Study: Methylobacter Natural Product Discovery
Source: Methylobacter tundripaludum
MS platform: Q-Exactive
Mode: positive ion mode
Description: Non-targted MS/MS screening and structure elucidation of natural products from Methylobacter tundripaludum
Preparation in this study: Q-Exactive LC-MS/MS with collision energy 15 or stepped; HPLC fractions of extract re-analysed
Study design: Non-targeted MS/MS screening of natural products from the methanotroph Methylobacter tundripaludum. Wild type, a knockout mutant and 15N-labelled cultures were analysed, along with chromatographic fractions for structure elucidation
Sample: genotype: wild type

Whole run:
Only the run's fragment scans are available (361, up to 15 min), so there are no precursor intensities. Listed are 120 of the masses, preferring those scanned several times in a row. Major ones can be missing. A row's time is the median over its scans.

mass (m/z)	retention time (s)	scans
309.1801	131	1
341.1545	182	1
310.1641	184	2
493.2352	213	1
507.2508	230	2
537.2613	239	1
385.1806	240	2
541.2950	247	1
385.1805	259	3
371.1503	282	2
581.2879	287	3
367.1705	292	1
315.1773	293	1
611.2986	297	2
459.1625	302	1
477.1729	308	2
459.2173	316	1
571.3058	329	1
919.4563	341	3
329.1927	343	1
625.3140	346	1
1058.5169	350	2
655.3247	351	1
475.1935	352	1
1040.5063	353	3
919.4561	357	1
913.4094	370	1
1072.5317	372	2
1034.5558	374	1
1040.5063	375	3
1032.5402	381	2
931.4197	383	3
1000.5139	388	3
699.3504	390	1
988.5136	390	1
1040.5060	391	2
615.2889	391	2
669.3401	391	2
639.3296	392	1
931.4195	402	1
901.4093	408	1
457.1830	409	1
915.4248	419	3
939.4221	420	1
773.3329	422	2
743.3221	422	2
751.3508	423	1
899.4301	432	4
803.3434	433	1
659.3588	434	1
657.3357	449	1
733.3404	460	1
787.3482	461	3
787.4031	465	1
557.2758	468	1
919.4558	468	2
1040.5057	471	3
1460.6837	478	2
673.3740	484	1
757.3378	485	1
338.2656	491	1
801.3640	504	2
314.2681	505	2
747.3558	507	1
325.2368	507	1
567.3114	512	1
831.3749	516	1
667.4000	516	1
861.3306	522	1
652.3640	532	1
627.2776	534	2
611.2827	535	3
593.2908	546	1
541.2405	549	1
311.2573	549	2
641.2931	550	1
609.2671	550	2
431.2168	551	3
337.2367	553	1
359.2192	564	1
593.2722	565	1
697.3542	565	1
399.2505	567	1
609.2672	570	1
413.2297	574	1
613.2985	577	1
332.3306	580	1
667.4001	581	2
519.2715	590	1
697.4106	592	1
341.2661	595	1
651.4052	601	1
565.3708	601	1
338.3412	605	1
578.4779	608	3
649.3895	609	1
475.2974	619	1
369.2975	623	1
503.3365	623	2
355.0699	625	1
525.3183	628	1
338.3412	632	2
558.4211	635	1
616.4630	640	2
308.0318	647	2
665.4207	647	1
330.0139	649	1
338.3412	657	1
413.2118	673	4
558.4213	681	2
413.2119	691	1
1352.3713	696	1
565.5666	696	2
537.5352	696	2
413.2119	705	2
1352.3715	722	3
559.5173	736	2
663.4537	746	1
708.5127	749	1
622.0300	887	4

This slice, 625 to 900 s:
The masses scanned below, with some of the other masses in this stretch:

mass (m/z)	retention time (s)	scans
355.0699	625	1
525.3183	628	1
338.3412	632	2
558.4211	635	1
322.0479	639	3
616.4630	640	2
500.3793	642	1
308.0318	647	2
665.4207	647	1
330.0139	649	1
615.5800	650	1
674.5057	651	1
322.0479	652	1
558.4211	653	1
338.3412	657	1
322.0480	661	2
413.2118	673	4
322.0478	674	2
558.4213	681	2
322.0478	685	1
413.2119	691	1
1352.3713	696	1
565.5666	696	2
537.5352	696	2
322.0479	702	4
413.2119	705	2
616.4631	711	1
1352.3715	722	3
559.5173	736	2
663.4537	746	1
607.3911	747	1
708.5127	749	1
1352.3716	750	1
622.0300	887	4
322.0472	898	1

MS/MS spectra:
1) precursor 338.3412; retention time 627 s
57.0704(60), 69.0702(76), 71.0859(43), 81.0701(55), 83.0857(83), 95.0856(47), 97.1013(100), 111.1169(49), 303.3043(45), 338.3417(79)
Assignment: Likely formula C22H43NO ([M+H]+, ion C22H44NO+). (p = 0.95). Likely class: Fatty Acyls.
Annotated peaks: 57.0704: C4H9+; 69.0702: C5H9+; 71.0859: C5H11+; 81.0701: C6H9+; 83.0857: C6H11+; 95.0856: C7H11+; 97.1013: C7H13+; 111.1169: C8H15+; 303.3043: C22H39+; 338.3417: C22H44NO+ precursor

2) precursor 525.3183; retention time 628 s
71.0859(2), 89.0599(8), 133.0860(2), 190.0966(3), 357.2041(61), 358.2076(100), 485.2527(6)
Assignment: Best ion formula, uncertain: C30H46NaO6+. Much of the strong signal is not assigned to this ion.

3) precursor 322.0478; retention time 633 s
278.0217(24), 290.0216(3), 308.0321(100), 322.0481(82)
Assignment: Candidate ion formulas, none certain: C14H13NO6P+, score 0.11; C15H13ClNO5+, score 0.08. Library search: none.

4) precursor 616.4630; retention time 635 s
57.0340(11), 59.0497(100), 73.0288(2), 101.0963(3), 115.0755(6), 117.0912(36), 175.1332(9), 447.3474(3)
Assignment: [M+NH4]+ of C30H62O11, probably PPG (10), CC(O)COC(C)COC(C)COC(C)COC(C)COC(C)COC(C)COC(C)COC(C)COC(C)CO. (p = 0.72). Likely class: Organooxygen compounds.
Chance of each structure for C30H62O11 [M+NH4]+: PPG (10), CC(O)COC(C)COC(C)COC(C)COC(C)COC(C)COC(C)COC(C)COC(C)COC(C)CO 72%; CC(O)COC(C)COC(C)COC(C)COC(C)COCC(C)OCC(C)OCC(C)OCC(C)OCC(C)O 6%; something else 22%
Annotated peaks: 57.0340: C3H5O+; 59.0497: C3H7O+; 115.0755: C6H11O2+; 117.0912: C6H13O2+; 175.1332: C9H19O3+

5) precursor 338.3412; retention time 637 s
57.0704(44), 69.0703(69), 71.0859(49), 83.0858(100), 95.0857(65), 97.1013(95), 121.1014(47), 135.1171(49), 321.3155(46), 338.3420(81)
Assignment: Likely formula C22H43NO ([M+H]+, ion C22H44NO+). (p = 0.95). Likely class: Fatty Acyls.
Annotated peaks: 57.0704: C4H9+; 69.0703: C5H9+; 71.0859: C5H11+; 83.0858: C6H11+; 95.0857: C7H11+; 97.1013: C7H13+; 121.1014: C9H13+; 135.1171: C10H15+; 321.3155: C22H41O+; 338.3420: C22H44NO+ precursor

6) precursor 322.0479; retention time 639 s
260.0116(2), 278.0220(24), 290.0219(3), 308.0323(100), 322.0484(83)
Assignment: Formula: undetermined. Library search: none.

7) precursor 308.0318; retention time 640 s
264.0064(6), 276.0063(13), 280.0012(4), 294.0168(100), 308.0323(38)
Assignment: Best ion formula, uncertain: C14H11ClNO5+. (p = 0.58).
Annotated peaks: 264.0064: C12H7ClNO4+; 276.0063: C13H7ClNO4+; 280.0012: C12H7ClNO5+; 294.0168: C13H9ClNO5+; 308.0323: C14H11ClNO5+ precursor

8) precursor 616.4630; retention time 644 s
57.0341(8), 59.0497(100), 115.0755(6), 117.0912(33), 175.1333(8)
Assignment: [M+NH4]+ of C30H62O11, probably PPG (10), CC(O)COC(C)COC(C)COC(C)COC(C)COC(C)COC(C)COC(C)COC(C)COC(C)CO. (p = 0.72). Likely class: Organooxygen compounds.
Chance of each structure for C30H62O11 [M+NH4]+: PPG (10), CC(O)COC(C)COC(C)COC(C)COC(C)COC(C)COC(C)COC(C)COC(C)COC(C)CO 72%; CC(O)COC(C)COC(C)COC(C)COC(C)COCC(C)OCC(C)OCC(C)OCC(C)OCC(C)O 6%; something else 22%
Annotated peaks: 57.0341: C3H5O+; 59.0497: C3H7O+; 115.0755: C6H11O2+; 117.0912: C6H13O2+; 175.1333: C9H19O3+

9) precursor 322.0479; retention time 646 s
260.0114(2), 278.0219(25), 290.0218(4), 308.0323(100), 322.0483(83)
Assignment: Formula: undetermined. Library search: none.

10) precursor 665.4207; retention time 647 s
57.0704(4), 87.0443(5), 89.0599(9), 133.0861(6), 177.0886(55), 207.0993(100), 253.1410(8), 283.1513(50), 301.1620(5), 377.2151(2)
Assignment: Fragments with one fitting formula: 133.0861 C6H13O3+, 89.0599 C4H9O2+, 87.0443 C4H7O2+. Formula: undetermined. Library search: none.

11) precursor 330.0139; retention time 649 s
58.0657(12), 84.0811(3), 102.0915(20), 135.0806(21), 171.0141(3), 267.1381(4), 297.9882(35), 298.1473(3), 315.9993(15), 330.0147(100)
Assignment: Precursor loses CH4O to 297.9882. Fragments with one fitting formula: 102.0915 C5H12NO+, 84.0811 C5H10N+, 58.0657 C3H8N+. Candidate ion formulas, none certain: C8H14NO9P2+, score 0.14. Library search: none.

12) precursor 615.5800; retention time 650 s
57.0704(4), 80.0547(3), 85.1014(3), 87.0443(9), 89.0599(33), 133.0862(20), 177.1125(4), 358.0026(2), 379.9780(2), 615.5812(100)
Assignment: Fragments with one fitting formula: 133.0862 C6H13O3+, 89.0599 C4H9O2+, 87.0443 C4H7O2+, 85.1014 C6H13+, 57.0704 C4H9+. Often a marker: 133.0862 (polyethylene glycol unit), 89.0599 (polyethylene glycol unit); isomers are possible. Formula: undetermined. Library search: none.

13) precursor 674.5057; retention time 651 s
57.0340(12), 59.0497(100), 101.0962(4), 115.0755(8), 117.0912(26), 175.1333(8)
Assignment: [M+NH4]+ of C33H68O12, probably PPG (11), CC(O)COC(C)COC(C)COC(C)COC(C)COC(C)COC(C)COC(C)COC(C)COC(C)COC(C)CO. (p = 0.83). Likely class: Organooxygen compounds.
Chance of each structure for C33H68O12 [M+NH4]+: PPG (11), CC(O)COC(C)COC(C)COC(C)COC(C)COC(C)COC(C)COC(C)COC(C)COC(C)COC(C)CO 83%; something else 17%
Annotated peaks: 57.0340: C3H5O+; 59.0497: C3H7O+; 101.0962: C6H13O+; 115.0755: C6H11O2+; 117.0912: C6H13O2+; 175.1333: C9H19O3+

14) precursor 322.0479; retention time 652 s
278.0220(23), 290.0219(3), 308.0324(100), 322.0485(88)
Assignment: Formula: undetermined. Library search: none.

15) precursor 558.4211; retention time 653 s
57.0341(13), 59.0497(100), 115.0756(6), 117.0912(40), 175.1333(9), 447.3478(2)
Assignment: PPG (9), CC(O)COC(C)COC(C)COC(C)COC(C)COC(C)COC(C)COC(C)COC(C)CO; C27H56O10, [M+NH4]+. No standard was run. (p = 0.97). Likely class: Organooxygen compounds.
Chance of each structure for C27H56O10 [M+NH4]+: PPG (9), CC(O)COC(C)COC(C)COC(C)COC(C)COC(C)COC(C)COC(C)COC(C)CO 97%; something else 3%
Annotated peaks: 57.0341: C3H5O+; 59.0497: C3H7O+; 115.0756: C6H11O2+; 117.0912: C6H13O2+; 175.1333: C9H19O3+

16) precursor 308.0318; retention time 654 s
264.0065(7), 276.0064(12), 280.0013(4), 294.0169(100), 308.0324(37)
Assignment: Best ion formula, uncertain: C14H11ClNO5+. (p = 0.58).
Annotated peaks: 264.0065: C12H7ClNO4+; 276.0064: C13H7ClNO4+; 280.0013: C12H7ClNO5+; 294.0169: C13H9ClNO5+; 308.0324: C14H11ClNO5+ precursor

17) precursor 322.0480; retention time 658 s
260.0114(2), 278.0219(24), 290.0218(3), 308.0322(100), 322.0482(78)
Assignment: Formula: undetermined. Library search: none.

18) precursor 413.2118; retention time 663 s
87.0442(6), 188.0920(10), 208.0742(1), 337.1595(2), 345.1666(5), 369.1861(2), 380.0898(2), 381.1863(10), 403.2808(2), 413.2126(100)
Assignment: Precursor loses CH4O to 381.1863. Fragments with one fitting formula: 87.0442 C4H7O2+. Candidate ion formulas, none certain: C16H33N2O10+, score 0.12. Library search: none.

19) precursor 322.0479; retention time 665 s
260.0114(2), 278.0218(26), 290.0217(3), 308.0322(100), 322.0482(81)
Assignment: Formula: undetermined. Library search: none.

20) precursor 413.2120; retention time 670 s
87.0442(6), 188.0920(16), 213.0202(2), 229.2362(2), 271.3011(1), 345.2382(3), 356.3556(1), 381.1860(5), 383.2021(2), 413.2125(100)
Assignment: Precursor loses CH2O to 383.2021, CH4O to 381.1860. Fragments with one fitting formula: 87.0442 C4H7O2+. Formula: undetermined. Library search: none.

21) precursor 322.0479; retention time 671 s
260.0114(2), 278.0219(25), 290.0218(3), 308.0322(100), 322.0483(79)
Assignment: Formula: undetermined. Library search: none.

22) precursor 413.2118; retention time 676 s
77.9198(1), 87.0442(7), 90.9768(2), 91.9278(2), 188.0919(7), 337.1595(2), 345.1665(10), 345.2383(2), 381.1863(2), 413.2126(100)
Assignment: Precursor loses CH4O to 381.1863. Fragments with one fitting formula: 87.0442 C4H7O2+. Candidate ion formulas, none certain: C16H33N2O10+, score 0.16. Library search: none.

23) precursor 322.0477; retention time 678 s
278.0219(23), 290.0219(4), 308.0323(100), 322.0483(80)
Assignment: Candidate ion formulas, none certain: C14H13NO6P+, score 0.08. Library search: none.

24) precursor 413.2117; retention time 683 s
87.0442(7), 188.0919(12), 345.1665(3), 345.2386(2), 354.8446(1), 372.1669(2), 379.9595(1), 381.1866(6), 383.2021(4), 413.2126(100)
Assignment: Precursor loses CH2O to 383.2021, CH4O to 381.1866. Fragments with one fitting formula: 87.0442 C4H7O2+. Candidate ion formulas, none certain: C16H33N2O10+, score 0.14. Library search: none.

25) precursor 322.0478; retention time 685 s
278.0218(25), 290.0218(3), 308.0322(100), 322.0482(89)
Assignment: Formula: undetermined. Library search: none.

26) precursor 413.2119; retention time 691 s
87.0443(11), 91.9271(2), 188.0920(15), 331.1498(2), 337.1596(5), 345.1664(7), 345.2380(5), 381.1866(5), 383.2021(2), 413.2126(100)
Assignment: Precursor loses CH2O to 383.2021, CH4O to 381.1866. Fragments with one fitting formula: 87.0443 C4H7O2+. Candidate ion formulas, none certain: C16H33N2O10+, score 0.18. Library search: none.

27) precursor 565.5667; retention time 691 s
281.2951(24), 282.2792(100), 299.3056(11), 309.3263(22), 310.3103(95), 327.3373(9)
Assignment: [M+H]+ of C36H72N2O2; probably N-[2-(hexadecanoylamino)ethyl]octadecanamide, CCCCCCCCCCCCCCCCCC(=O)NCCNC(=O)CCCCCCCCCCCCCCC or a near isomer. (p = 0.73). Likely class: Fatty Acyls.
Annotated peaks: 281.2951: C18H37N2+; 282.2792: C18H36NO+; 299.3056: C18H39N2O+; 309.3263: C20H41N2+; 310.3103: C20H40NO+; 327.3373: C20H43N2O+

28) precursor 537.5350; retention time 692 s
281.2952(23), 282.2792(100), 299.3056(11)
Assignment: [M+H]+ of C34H68N2O2; probably N-[2-(hexadecanoylamino)ethyl]hexadecanamide, CCCCCCCCCCCCCCCC(=O)NCCNC(=O)CCCCCCCCCCCCCCC or a near isomer. (p = 0.73). Likely class: Fatty Acyls.
Annotated peaks: 281.2952: C18H37N2+; 282.2792: C18H36NO+; 299.3056: C18H39N2O+

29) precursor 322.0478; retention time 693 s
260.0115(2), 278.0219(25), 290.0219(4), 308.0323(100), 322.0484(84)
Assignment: Candidate ion formulas, none certain: C15H13ClNO5+, score 0.09; C14H13NO6P+, score 0.08. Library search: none.

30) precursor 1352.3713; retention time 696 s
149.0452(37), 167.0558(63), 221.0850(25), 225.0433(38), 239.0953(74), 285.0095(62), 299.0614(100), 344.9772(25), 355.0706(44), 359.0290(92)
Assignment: Likely siloxane background ion. (p = 0.95)

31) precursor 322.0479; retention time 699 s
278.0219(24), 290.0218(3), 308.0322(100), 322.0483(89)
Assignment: Formula: undetermined. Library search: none.

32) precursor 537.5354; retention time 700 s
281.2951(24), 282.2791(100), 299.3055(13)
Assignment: [M+H]+ of C34H68N2O2; probably N-[2-(hexadecanoylamino)ethyl]hexadecanamide, CCCCCCCCCCCCCCCC(=O)NCCNC(=O)CCCCCCCCCCCCCCC or a near isomer. (p = 0.73). Likely class: Fatty Acyls.
Annotated peaks: 281.2951: C18H37N2+; 282.2791: C18H36NO+; 299.3055: C18H39N2O+

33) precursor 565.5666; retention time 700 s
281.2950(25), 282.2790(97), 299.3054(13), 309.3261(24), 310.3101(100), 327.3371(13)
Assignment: [M+H]+ of C36H72N2O2; probably N-[2-(hexadecanoylamino)ethyl]octadecanamide, CCCCCCCCCCCCCCCCCC(=O)NCCNC(=O)CCCCCCCCCCCCCCC or a near isomer. (p = 0.73). Likely class: Fatty Acyls.
Annotated peaks: 281.2950: C18H37N2+; 282.2790: C18H36NO+; 299.3054: C18H39N2O+; 309.3261: C20H41N2+; 310.3101: C20H40NO+; 327.3371: C20H43N2O+

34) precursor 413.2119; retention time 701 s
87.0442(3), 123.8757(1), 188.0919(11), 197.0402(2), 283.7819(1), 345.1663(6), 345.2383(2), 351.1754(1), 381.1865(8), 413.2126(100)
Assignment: Precursor loses CH4O to 381.1865. Fragments with one fitting formula: 87.0442 C4H7O2+. Candidate ion formulas, none certain: C16H33N2O10+, score 0.17. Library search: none.

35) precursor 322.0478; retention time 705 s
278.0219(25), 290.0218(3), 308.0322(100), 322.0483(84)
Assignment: Candidate ion formulas, none certain: C14H13NO6P+, score 0.09; C15H13ClNO5+, score 0.08. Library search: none.

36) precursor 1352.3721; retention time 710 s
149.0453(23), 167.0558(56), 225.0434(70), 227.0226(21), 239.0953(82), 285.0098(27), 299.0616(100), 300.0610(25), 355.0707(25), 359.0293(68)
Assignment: Likely siloxane background ion. (p = 0.95)

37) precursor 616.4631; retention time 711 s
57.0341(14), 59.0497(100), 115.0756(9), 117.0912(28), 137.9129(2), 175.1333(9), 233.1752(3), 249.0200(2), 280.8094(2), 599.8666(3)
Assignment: [M+NH4]+ of C30H62O11, probably PPG (10), CC(O)COC(C)COC(C)COC(C)COC(C)COC(C)COC(C)COC(C)COC(C)COC(C)CO. (p = 0.71). Likely class: Organooxygen compounds.
Chance of each structure for C30H62O11 [M+NH4]+: PPG (10), CC(O)COC(C)COC(C)COC(C)COC(C)COC(C)COC(C)COC(C)COC(C)COC(C)CO 71%; CC(O)COC(C)COC(C)COC(C)COC(C)COCC(C)OCC(C)OCC(C)OCC(C)OCC(C)O 6%; something else 23%
Annotated peaks: 57.0341: C3H5O+; 59.0497: C3H7O+; 115.0756: C6H11O2+; 117.0912: C6H13O2+; 175.1333: C9H19O3+

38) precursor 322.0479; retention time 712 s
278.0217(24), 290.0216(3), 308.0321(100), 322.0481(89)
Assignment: Candidate ion formulas, none certain: C14H13NO6P+, score 0.09. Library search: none.

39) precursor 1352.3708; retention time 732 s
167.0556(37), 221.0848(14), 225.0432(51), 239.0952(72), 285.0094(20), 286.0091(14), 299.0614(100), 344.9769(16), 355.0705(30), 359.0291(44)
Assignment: Likely siloxane background ion. (p = 0.95)

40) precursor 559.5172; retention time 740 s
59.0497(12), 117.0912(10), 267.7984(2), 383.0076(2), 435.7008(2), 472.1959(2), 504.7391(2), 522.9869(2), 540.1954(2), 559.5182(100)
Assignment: Fragments with one fitting formula: 117.0912 C6H13O2+, 59.0497 C3H7O+. Formula: undetermined. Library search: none.

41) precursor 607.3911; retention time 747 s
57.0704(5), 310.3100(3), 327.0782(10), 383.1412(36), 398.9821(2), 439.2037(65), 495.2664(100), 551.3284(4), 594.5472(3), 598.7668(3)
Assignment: Likely formula C38H55O4P ([M+H]+, ion C38H56O4P+). (p = 0.84).
Chance of each structure for C38H55O4P [M+H]+: CC(C)(C)c1ccc(OP(=O)(Oc2ccc(C(C)(C)C)cc2C(C)(C)C)Oc2ccc(C(C)(C)C)cc2C(C)(C)C)cc1 (in silico) 16%; (2-tert-butylphenyl) bis(2,4-ditert-butylphenyl) phosphate, CC(C)(C)c1ccc(OP(=O)(Oc2ccccc2C(C)(C)C)Oc2ccc(C(C)(C)C)cc2C(C)(C)C)c(C(C)(C)C)c1 4%; something else 80%
Annotated peaks: 57.0704: C4H9+; 327.0782: C18H16O4P+; 383.1412: C22H24O4P+; 439.2037: C26H32O4P+; 495.2664: C30H40O4P+

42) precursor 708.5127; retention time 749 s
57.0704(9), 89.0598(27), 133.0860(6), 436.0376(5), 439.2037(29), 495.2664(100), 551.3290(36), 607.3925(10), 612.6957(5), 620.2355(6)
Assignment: Fragments with one fitting formula: 133.0860 C6H13O3+, 89.0598 C4H9O2+, 57.0704 C4H9+. Often a marker: 89.0598 (polyethylene glycol unit); isomers are possible. Formula: undetermined. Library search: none.

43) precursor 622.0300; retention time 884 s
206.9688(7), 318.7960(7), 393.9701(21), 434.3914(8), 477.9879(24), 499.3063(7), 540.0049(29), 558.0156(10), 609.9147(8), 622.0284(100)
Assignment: Precursor loses CH2O2 + H2O to 558.0156. Formula: undetermined. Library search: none.

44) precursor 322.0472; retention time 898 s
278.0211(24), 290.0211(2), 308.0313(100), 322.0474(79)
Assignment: Candidate ion formulas, none certain: C15H13ClNO5+, score 0.25. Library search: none.

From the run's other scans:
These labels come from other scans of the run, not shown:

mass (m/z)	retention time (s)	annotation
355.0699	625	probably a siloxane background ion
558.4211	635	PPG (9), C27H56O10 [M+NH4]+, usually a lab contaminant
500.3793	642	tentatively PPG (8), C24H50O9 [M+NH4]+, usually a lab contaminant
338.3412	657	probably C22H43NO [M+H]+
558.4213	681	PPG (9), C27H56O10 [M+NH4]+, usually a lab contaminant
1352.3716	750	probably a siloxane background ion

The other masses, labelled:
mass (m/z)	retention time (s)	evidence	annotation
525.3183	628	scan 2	tentatively C30H46NaO6+ (the spectrum may be mixed)
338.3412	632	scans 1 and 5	probably C22H43NO [M+H]+
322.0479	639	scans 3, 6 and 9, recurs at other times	no label (perhaps background, or a peak's tail)
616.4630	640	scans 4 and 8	likely PPG (10), C30H62O11 [M+NH4]+, usually a lab contaminant
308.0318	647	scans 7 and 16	tentatively C14H11ClNO5+
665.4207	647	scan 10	no label
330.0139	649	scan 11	no label
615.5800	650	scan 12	no label
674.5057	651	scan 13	likely PPG (11), C33H68O12 [M+NH4]+, usually a lab contaminant
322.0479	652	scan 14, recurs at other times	no label (perhaps background, or a peak's tail)
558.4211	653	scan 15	PPG (9), C27H56O10 [M+NH4]+, usually a lab contaminant
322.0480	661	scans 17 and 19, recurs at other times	no label (perhaps background, or a peak's tail)
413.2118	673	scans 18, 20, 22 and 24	no label
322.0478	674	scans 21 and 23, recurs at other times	no label (perhaps background, or a peak's tail)
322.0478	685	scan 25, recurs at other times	no label (perhaps background, or a peak's tail)
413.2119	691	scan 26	no label
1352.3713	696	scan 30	probably a siloxane background ion
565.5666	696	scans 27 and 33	likely N-[2-(hexadecanoylamino)ethyl]octadecanamide or an isomer, C36H72N2O2 [M+H]+, usually a lab contaminant
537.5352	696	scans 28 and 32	likely N-[2-(hexadecanoylamino)ethyl]hexadecanamide or an isomer, C34H68N2O2 [M+H]+, usually a lab contaminant
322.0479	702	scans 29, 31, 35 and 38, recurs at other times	no label (perhaps background, or a peak's tail)
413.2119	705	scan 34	no label
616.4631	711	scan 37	likely PPG (10), C30H62O11 [M+NH4]+, usually a lab contaminant
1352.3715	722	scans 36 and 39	probably a siloxane background ion
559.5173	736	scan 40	no label
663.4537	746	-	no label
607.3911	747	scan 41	probably C38H55O4P [M+H]+
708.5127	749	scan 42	no label
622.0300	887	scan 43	no label
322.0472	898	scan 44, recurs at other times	no label (perhaps background, or a peak's tail)